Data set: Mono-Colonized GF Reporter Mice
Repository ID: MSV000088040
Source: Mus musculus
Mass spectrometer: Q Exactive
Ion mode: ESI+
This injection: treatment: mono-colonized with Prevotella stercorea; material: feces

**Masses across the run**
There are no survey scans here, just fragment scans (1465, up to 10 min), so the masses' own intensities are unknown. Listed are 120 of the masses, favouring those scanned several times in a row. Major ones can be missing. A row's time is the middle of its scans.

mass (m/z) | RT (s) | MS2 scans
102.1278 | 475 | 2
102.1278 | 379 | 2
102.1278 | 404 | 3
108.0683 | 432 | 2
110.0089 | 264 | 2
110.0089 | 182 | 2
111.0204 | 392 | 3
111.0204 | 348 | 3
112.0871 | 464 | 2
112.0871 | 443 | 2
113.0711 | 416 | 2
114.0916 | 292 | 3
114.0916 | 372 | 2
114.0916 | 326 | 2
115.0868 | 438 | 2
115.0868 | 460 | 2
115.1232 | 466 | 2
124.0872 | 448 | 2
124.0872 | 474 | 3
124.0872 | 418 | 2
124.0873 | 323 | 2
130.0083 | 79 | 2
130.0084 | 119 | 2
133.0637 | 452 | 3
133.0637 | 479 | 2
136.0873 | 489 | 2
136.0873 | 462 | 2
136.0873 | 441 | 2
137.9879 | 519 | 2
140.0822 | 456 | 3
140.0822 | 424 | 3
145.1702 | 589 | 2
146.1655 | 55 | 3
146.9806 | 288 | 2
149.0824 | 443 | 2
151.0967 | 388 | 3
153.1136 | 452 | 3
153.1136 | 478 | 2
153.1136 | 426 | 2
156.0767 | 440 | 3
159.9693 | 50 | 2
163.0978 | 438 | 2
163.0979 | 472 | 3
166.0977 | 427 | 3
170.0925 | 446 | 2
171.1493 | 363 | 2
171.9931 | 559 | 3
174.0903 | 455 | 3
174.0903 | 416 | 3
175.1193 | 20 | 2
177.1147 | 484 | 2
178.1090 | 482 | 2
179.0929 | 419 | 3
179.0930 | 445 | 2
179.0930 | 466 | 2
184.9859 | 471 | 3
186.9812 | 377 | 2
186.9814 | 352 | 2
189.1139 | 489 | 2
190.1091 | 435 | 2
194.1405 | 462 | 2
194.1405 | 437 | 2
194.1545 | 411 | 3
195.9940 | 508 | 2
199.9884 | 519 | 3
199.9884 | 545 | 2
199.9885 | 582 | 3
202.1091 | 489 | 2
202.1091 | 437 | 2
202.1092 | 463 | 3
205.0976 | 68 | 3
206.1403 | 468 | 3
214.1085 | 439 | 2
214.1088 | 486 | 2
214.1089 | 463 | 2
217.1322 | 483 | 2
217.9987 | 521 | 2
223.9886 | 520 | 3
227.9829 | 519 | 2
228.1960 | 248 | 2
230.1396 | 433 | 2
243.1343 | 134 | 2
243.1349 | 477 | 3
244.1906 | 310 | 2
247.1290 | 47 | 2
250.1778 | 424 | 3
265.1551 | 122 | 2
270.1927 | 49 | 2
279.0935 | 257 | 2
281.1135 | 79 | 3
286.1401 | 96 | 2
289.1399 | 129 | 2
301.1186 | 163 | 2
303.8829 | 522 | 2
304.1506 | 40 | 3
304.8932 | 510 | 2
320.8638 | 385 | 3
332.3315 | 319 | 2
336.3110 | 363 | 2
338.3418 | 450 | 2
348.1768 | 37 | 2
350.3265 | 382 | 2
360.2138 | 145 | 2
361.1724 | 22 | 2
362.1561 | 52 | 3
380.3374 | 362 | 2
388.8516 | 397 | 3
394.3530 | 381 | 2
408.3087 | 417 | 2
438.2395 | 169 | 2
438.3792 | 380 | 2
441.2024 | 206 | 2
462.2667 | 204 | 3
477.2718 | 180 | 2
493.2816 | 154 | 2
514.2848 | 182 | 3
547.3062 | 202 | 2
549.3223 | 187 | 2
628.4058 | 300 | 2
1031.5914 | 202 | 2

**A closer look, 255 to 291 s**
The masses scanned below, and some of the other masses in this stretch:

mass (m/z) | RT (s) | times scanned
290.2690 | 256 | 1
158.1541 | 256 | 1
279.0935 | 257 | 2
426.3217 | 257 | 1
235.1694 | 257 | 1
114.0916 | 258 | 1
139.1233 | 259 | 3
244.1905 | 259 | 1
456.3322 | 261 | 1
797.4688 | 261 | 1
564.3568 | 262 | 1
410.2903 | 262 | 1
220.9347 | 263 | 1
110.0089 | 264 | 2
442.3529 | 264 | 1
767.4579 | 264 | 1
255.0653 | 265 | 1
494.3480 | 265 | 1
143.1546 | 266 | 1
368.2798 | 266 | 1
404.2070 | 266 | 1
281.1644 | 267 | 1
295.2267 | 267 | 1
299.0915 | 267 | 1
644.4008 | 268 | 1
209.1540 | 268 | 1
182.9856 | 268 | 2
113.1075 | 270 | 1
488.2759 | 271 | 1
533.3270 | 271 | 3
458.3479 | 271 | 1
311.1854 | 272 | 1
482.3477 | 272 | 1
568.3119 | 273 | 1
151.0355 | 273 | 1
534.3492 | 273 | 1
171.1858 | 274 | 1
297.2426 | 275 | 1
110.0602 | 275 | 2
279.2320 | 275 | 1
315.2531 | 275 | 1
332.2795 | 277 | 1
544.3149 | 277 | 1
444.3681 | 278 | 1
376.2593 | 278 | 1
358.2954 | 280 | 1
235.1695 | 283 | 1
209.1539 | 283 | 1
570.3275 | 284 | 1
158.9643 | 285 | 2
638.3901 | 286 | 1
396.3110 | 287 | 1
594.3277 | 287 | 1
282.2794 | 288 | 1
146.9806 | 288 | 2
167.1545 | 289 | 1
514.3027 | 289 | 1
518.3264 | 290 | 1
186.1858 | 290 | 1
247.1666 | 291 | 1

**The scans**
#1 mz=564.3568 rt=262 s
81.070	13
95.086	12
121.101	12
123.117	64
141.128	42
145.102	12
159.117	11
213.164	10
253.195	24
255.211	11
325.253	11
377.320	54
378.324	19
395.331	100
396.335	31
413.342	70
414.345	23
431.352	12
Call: Ion C28H54NO8S+, likely [M+NH4]+ of C28H50O8S; structure open.

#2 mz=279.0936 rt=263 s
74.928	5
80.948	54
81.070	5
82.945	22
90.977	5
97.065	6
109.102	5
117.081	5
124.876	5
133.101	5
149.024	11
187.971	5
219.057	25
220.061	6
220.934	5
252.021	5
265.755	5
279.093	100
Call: Ion formula probably C18H16OP+. This scan alone may not settle the call. Much of the strong signal is not assigned to this ion.

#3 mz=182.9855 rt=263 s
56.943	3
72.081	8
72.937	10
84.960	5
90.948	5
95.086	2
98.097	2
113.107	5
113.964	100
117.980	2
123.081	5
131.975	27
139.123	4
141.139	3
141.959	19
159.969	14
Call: Likely inorganic or metal-containing ion. (p = 0.80)

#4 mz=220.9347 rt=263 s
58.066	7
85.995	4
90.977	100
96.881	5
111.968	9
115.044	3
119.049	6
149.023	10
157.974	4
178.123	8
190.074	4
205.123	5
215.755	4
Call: Likely inorganic or metal-containing ion. (p = 0.80)

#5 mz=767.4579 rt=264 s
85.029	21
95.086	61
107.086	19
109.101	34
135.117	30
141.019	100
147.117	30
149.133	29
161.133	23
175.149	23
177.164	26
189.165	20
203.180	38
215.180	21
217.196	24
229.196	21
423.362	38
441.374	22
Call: Likely Soyasaponin IV, CC1(C)CC(O)C2(C)CCC3(C)C(=CCC4C5(C)CCC(OC6OC(C(=O)O)C(O)C(O)C6OC6OCC(O)C(O)C6O)C(C)(CO)C5CCC43C)C2C1 or a close isomer (C41H66O13, [M+H]+). (p = 0.88). Likely class: Prenol lipids.
Ranked candidates for C41H66O13 [M+H]+: Soyasaponin IV, CC1(C)CC(O)C2(C)CCC3(C)C(=CCC4C5(C)CCC(OC6OC(C(=O)O)C(O)C(O)C6OC6OCC(O)C(O)C6O)C(C)(CO)C5CCC43C)C2C1, p=0.17 | something else, p=0.83
Annotated peaks: 85.029 = C4H5O2+ | 95.086 = C7H11+ | 107.086 = C8H11+ | 109.101 = C8H13+ | 135.117 = C10H15+ | 141.019 = C6H5O4+ | 147.117 = C11H15+ | 149.133 = C11H17+ | 161.133 = C12H17+ | 175.149 = C13H19+ | 177.164 = C13H21+ | 189.165 = C14H21+ | 203.180 = C15H23+ | 215.180 = C16H23+ | 217.196 = C16H25+ | 229.196 = C17H25+ | 423.362 = C30H47O+ | 441.374 = C30H49O2+

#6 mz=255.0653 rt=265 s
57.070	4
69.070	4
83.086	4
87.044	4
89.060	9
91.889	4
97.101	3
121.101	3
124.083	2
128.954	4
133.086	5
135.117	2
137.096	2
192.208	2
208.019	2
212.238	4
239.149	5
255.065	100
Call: Ion formula probably C15H11O4+. May be an in-source fragment.

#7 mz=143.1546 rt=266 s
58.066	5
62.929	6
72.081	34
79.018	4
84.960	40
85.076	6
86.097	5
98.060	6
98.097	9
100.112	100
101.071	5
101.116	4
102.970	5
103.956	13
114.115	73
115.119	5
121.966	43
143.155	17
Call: Ion C8H19N2+, likely [M+H]+ of C8H18N2; structure open. (p = 0.73).
Annotated peaks: 58.066 = C3H8N+ | 72.081 = C4H10N+ | 85.076 = C4H9N2+ | 86.097 = C5H12N+ | 98.097 = C6H12N+ | 100.112 = C6H14N+ | 143.155 = precursor

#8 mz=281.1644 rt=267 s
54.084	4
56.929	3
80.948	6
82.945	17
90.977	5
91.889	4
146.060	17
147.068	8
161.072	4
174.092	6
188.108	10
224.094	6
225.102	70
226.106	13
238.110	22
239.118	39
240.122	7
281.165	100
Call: Ion formula probably C18H21N2O+. (p = 0.73).
Annotated peaks: 146.060 = C9H8NO+ | 147.068 = C9H9NO+• | 161.072 = C9H9N2O+ | 174.092 = C11H12NO+ | 188.108 = C12H14NO+ | 225.102 = C14H13N2O+ | 238.110 = C15H14N2O+• | 239.118 = C15H15N2O+ | 281.165 = precursor

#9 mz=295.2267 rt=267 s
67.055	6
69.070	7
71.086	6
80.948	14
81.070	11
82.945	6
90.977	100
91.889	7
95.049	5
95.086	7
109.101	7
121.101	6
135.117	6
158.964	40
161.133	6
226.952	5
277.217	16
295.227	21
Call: Ion C18H31O3+, likely [M+H]+ of C18H30O3; structure open. Much of the strong signal is not assigned to this ion.

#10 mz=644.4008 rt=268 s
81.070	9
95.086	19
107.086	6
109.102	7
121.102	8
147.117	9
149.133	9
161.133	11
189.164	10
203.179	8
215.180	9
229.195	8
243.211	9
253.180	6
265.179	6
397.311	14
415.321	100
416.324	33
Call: Ion C33H58NO11+, likely [M+NH4]+ of C33H54O11; structure open. (p = 0.87).
Annotated peaks: 81.070 = C6H9+ | 95.086 = C7H11+ | 107.086 = C8H11+ | 109.102 = C8H13+ | 121.102 = C9H13+ | 147.117 = C11H15+ | 149.133 = C11H17+ | 161.133 = C12H17+ | 189.164 = C14H21+ | 203.179 = C15H23+ | 215.180 = C16H23+ | 229.195 = C17H25+ | 243.211 = C18H27+ | 253.180 = C15H25O3+ | 265.179 = C16H25O3+ | 415.321 = C27H43O3+

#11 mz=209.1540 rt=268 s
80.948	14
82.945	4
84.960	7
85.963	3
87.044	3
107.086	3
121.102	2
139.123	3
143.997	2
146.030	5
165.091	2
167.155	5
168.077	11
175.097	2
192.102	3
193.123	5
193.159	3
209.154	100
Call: Composition C13H21O2+; not identified further. This scan alone may not settle the call.

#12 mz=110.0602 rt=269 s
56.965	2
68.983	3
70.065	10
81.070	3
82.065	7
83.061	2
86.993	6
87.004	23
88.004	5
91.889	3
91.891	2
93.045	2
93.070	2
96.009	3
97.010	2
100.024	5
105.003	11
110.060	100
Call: Ion formula probably C6H8NO+. This spectrum alone may not be enough to confirm it.

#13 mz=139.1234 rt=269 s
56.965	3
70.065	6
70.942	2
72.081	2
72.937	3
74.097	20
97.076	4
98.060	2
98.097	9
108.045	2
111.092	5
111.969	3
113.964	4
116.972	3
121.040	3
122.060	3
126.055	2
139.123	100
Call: Ion formula probably C8H15N2+. This spectrum alone may not be enough to confirm it. (p = 0.73).
Annotated peaks: 70.065 = C4H8N+ | 72.081 = C4H10N+ | 74.097 = C4H12N+ | 97.076 = C5H9N2+ | 98.097 = C6H12N+ | 111.092 = C6H11N2+ | 139.123 = precursor

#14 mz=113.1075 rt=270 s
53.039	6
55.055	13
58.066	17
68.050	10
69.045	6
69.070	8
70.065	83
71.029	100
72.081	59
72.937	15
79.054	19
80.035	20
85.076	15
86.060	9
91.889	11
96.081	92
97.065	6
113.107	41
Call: Composition C6H13N2+; not identified further. (p = 1.00).
Annotated peaks: 53.039 = C4H5+ | 55.055 = C4H7+ | 58.066 = C3H8N+ | 68.050 = C4H6N+ | 69.045 = C3H5N2+ | 69.070 = C5H9+ | 70.065 = C4H8N+ | 72.081 = C4H10N+ | 85.076 = C4H9N2+ | 96.081 = C6H10N+ | 113.107 = precursor

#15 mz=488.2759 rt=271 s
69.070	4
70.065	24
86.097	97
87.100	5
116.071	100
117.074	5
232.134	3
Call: Ion formula probably C26H38N3O6+. (p = 0.88).
Annotated peaks: 70.065 = C4H8N+ | 86.097 = C5H12N+ | 116.071 = C5H10NO2+

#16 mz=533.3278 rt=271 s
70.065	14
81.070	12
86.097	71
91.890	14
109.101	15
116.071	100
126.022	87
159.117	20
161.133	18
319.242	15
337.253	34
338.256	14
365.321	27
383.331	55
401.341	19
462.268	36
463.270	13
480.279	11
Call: Likely Taurocholic acid, CC(CCC(=O)NCCS(=O)(=O)O)C1CCC2C3C(O)CC4CC(O)CCC4(C)C3CC(O)C12C or a close isomer (C26H45NO7S, [M+NH4]+). This scan alone may not settle the call. (p = 0.72).
Annotated peaks: 70.065 = C4H8N+ | 81.070 = C6H9+ | 86.097 = C5H12N+ | 109.101 = C8H13+ | 116.071 = C5H10NO2+ | 126.022 = C2H8NO3S+ | 159.117 = C12H15+ | 161.133 = C12H17+ | 462.268 = C26H40NO4S+ | 480.279 = C26H42NO5S+

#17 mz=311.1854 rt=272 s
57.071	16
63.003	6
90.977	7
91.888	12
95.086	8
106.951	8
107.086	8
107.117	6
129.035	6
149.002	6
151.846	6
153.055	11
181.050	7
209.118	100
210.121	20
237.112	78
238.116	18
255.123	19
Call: Ion C17H27O5+, likely [M+H]+ of C17H26O5; structure open. (p = 0.77).
Annotated peaks: 57.071 = C4H9+ | 95.086 = C7H11+ | 107.086 = C8H11+ | 153.055 = C8H9O3+ | 181.050 = C9H9O4+ | 209.118 = C12H17O3+ | 237.112 = C13H17O4+ | 255.123 = C13H19O5+

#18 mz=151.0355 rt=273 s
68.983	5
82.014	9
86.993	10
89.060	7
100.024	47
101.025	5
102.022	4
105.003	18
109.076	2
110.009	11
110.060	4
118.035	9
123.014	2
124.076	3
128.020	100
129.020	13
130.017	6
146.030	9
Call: Probably not a sample metabolite as such: magnesium adduct ion, MgC5H7N2O2+. (p = 0.79)

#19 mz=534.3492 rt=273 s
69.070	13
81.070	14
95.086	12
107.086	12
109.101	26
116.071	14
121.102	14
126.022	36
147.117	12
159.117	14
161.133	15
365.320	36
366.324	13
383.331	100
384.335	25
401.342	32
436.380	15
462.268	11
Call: Ion formula probably C23H52NO12+. This spectrum alone may not be enough to confirm it.

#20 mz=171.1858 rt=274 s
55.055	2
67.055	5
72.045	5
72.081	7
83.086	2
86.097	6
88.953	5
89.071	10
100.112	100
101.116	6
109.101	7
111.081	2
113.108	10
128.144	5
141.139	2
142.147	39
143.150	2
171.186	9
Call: Ion C10H23N2+, likely [M+H]+ of C10H22N2; structure open. (p = 0.88).
Ranked candidates for C10H22N2 [M+H]+: N,N,N',N'-tetraethylethene-1,2-diamine, CCN(C=CN(CC)CC)CC, p=0.17 | something else, p=0.83
Annotated peaks: 67.055 = C5H7+ | 72.081 = C4H10N+ | 86.097 = C5H12N+ | 100.112 = C6H14N+ | 113.108 = C6H13N2+ | 128.144 = C8H18N+ | 171.186 = precursor

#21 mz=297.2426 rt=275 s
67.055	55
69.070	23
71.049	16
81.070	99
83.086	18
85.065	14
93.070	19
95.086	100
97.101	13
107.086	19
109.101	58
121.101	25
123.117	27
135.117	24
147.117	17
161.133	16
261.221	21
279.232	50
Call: Tentatively the lipid FA 18:1;O2 (C18H34O4, [M+H-H2O]+). (p = 0.55).
Annotated peaks: 67.055 = C5H7+ | 69.070 = C5H9+ | 71.049 = C4H7O+ | 81.070 = C6H9+ | 83.086 = C6H11+ | 85.065 = C5H9O+ | 93.070 = C7H9+ | 95.086 = C7H11+ | 97.101 = C7H13+ | 107.086 = C8H11+ | 109.101 = C8H13+ | 121.101 = C9H13+ | 123.117 = C9H15+ | 135.117 = C10H15+ | 147.117 = C11H15+ | 161.133 = C12H17+ | 261.221 = C18H29O+ | 279.232 = C18H31O2+

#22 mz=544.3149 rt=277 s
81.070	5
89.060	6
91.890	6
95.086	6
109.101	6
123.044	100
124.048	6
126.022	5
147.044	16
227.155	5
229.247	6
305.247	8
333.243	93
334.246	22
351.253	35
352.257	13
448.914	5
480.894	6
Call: Ion C27H46NO10+, likely [M+NH4]+ of C27H42O10; structure open. (p = 0.86).
Ranked candidates for C27H42O10 [M+NH4]+: O=C(O)CCCCCCCCCCCCCCc1cc(O)cc(OC2OC(C(=O)O)C(O)C(O)C2O)c1 (in silico), p=0.15 | something else, p=0.85
Annotated peaks: 81.070 = C6H9+ | 89.060 = C4H9O2+ | 95.086 = C7H11+ | 109.101 = C8H13+ | 123.044 = C7H7O2+ | 147.044 = C9H7O2+ | 305.247 = C20H33O2+ | 333.243 = C21H33O3+ | 351.253 = C21H35O4+

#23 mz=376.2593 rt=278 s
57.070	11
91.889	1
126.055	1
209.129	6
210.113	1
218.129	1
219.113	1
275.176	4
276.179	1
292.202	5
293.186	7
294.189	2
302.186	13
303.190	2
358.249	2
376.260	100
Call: [M+H]+ of C21H33N3O3, probably CC(C)(C)C(=O)Nc1cc(NC(=O)C(C)(C)C)cc(NC(=O)C(C)(C)C)c1. (p = 0.76).
Ranked candidates for C21H33N3O3 [M+H]+: CC(C)(C)C(=O)Nc1cc(NC(=O)C(C)(C)C)cc(NC(=O)C(C)(C)C)c1, p=0.76 | something else, p=0.24
Annotated peaks: 57.070 = C4H9+ from *C(C)(C)C | 126.055 = C6H8NO2+ | 209.129 = C11H17N2O2+ | 210.113 = C11H16NO3+ | 218.129 = C12H16N3O+ | 219.113 = C12H15N2O2+ | 275.176 = C16H23N2O2+ from *c1cc(NC(=O)C(C)(C)C)cc(NC(=O)C(C)(C)C)c1 | 292.202 = C16H26N3O2+ from *Nc1cc(NC(=O)C(C)(C)C)cc(NC(=O)C(C)(C)C)c1 | 293.186 = C16H25N2O3+ | 302.186 = C17H24N3O2+ | 358.249 = C21H32N3O2+ | 376.260 = precursor

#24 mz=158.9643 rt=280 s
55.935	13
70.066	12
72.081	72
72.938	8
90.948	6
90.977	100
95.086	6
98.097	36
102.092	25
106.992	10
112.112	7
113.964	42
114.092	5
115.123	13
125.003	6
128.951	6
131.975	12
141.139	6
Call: No annotation.

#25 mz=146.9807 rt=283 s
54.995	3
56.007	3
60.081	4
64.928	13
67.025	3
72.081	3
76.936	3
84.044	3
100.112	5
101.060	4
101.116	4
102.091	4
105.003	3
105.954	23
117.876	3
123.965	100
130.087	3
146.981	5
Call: Likely inorganic or metal-containing ion. (p = 0.80)

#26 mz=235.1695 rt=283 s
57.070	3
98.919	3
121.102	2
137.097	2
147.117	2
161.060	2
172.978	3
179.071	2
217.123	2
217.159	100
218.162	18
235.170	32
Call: [M+H]+ of C15H22O2; a weak lead is Valerenic acid, CC(=CC1CCC(C)C2CCC(C)=C12)C(=O)O or something close to it. This scan alone may not settle the call. (p = 0.54).
Ranked candidates for C15H22O2 [M+H]+: Valerenic acid, CC(=CC1CCC(C)C2CCC(C)=C12)C(=O)O, p=0.39 | something else, p=0.61
Annotated peaks: 217.159 = C15H21O+ | 235.170 = precursor

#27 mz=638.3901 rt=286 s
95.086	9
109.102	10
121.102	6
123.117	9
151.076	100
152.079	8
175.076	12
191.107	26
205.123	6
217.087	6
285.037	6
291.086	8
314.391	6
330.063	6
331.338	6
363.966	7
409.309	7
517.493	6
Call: Ion formula probably C34H56NO10+. (p = 0.80).
Annotated peaks: 95.086 = C7H11+ | 109.102 = C8H13+ | 121.102 = C9H13+ | 123.117 = C9H15+ | 151.076 = C9H11O2+ | 175.076 = C11H11O2+ | 191.107 = C12H15O2+ | 205.123 = C13H17O2+ | 217.087 = C13H13O3+ | 291.086 = C15H15O6+ | 331.338 = C24H43+ | 409.309 = C28H41O2+

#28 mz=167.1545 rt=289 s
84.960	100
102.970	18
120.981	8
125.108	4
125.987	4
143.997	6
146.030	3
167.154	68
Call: Ion formula probably C10H19N2+. This spectrum alone may not be enough to confirm it. Much of the strong signal is not assigned to this ion.

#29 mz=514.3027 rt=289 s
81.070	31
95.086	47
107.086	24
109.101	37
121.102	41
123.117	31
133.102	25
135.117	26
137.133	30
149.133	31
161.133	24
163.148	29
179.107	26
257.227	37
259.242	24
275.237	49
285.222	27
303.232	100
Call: Ion C26H44NO9+, likely [M+NH4]+ of C26H40O9; structure open. (p = 0.74).
Annotated peaks: 81.070 = C6H9+ | 95.086 = C7H11+ | 107.086 = C8H11+ | 109.101 = C8H13+ | 121.102 = C9H13+ | 123.117 = C9H15+ | 133.102 = C10H13+ | 135.117 = C10H15+ | 137.133 = C10H17+ | 149.133 = C11H17+ | 161.133 = C12H17+ | 163.148 = C12H19+ | 179.107 = C11H15O2+ | 257.227 = C19H29+ | 259.242 = C19H31+ | 275.237 = C19H31O+ | 285.222 = C20H29O+ | 303.232 = C20H31O2+

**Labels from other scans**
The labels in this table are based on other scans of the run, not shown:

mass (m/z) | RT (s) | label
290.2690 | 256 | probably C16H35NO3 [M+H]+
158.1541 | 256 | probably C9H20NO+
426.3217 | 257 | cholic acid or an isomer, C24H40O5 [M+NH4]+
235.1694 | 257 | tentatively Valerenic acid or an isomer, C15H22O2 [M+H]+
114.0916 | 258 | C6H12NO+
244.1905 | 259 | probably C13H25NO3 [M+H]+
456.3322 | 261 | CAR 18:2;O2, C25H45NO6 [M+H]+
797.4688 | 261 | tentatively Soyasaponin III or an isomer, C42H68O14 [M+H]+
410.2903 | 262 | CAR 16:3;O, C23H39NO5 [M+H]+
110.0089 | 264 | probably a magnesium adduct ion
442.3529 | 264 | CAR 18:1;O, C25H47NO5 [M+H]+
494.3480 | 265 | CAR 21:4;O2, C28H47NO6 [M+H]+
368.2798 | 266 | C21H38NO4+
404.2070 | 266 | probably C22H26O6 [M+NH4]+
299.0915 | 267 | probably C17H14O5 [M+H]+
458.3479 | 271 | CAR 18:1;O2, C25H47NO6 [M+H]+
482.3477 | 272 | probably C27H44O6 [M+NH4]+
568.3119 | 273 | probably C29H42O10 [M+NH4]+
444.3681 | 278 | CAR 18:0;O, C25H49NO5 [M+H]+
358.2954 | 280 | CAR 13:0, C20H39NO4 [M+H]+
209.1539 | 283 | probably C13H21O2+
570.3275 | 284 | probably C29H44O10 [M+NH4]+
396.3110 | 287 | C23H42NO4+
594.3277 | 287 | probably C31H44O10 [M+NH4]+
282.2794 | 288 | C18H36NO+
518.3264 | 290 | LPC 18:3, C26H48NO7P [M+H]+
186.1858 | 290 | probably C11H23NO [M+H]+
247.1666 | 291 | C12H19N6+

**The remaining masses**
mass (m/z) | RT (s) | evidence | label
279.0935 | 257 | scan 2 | tentatively C18H16OP+ (the spectrum may be mixed)
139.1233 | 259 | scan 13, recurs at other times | tentatively C8H15N2+ (perhaps background, or a peak's tail)
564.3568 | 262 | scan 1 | probably C28H50O8S [M+NH4]+
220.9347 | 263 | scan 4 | probably an inorganic or metal-containing ion
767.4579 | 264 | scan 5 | likely Soyasaponin IV or an isomer, C41H66O13 [M+H]+
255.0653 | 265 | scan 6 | tentatively C15H11O4+
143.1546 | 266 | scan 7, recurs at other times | probably C8H18N2 [M+H]+ (perhaps background, or a peak's tail)
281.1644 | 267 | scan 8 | tentatively C18H21N2O+
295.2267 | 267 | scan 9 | probably C18H30O3 [M+H]+ (the spectrum may be mixed)
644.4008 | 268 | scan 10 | probably C33H54O11 [M+NH4]+
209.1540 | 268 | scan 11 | probably C13H21O2+
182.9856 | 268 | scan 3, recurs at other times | probably an inorganic or metal-containing ion (perhaps background, or a peak's tail)
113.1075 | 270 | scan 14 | C6H13N2+
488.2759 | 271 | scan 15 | tentatively C26H38N3O6+
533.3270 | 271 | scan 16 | likely Taurocholic acid or an isomer, C26H45NO7S [M+NH4]+
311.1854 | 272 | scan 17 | probably C17H26O5 [M+H]+
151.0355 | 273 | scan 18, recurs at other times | probably a magnesium adduct ion (perhaps background, or a peak's tail)
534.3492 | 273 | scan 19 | tentatively C23H52NO12+
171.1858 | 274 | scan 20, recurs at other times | probably C10H22N2 [M+H]+ (perhaps background, or a peak's tail)
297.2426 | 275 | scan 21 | tentatively FA 18:1;O2, C18H34O4 [M+H-H2O]+
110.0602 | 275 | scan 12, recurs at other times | tentatively C6H8NO+ (perhaps background, or a peak's tail)
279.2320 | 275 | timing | probably [M+H-2H2O]+ of the molecule that gives 297.2426 (tentatively FA 18:1;O2)
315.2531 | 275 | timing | probably [M+H]+ of the molecule that gives 297.2426 (tentatively FA 18:1;O2)
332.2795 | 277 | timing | probably [M+NH4]+ of the molecule that gives 297.2426 (tentatively FA 18:1;O2)
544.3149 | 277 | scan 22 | probably C27H42O10 [M+NH4]+
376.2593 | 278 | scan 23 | likely CC(C)(C)C(=O)Nc1cc(NC(=O)C(C)(C)C)cc(NC(=O)C(C)(C)C)c1, C21H33N3O3 [M+H]+, usually a lab contaminant
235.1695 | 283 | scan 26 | tentatively Valerenic acid or an isomer, C15H22O2 [M+H]+
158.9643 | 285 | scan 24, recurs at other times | unknown (perhaps background, or a peak's tail)
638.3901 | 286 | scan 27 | tentatively C34H56NO10+
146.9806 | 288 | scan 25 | probably an inorganic or metal-containing ion
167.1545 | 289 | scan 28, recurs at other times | tentatively C10H19N2+ (the spectrum may be mixed) (perhaps background, or a peak's tail)
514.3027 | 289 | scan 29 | probably C26H40O9 [M+NH4]+

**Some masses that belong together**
- At 275 s, 4 masses probably come from one molecule, tentatively FA 18:1;O2 (C18H34O4): 297.2426 [M+H-H2O]+, 315.2531 [M+H]+, 332.2795 [M+NH4]+ and 279.2320 [M+H-2H2O]+.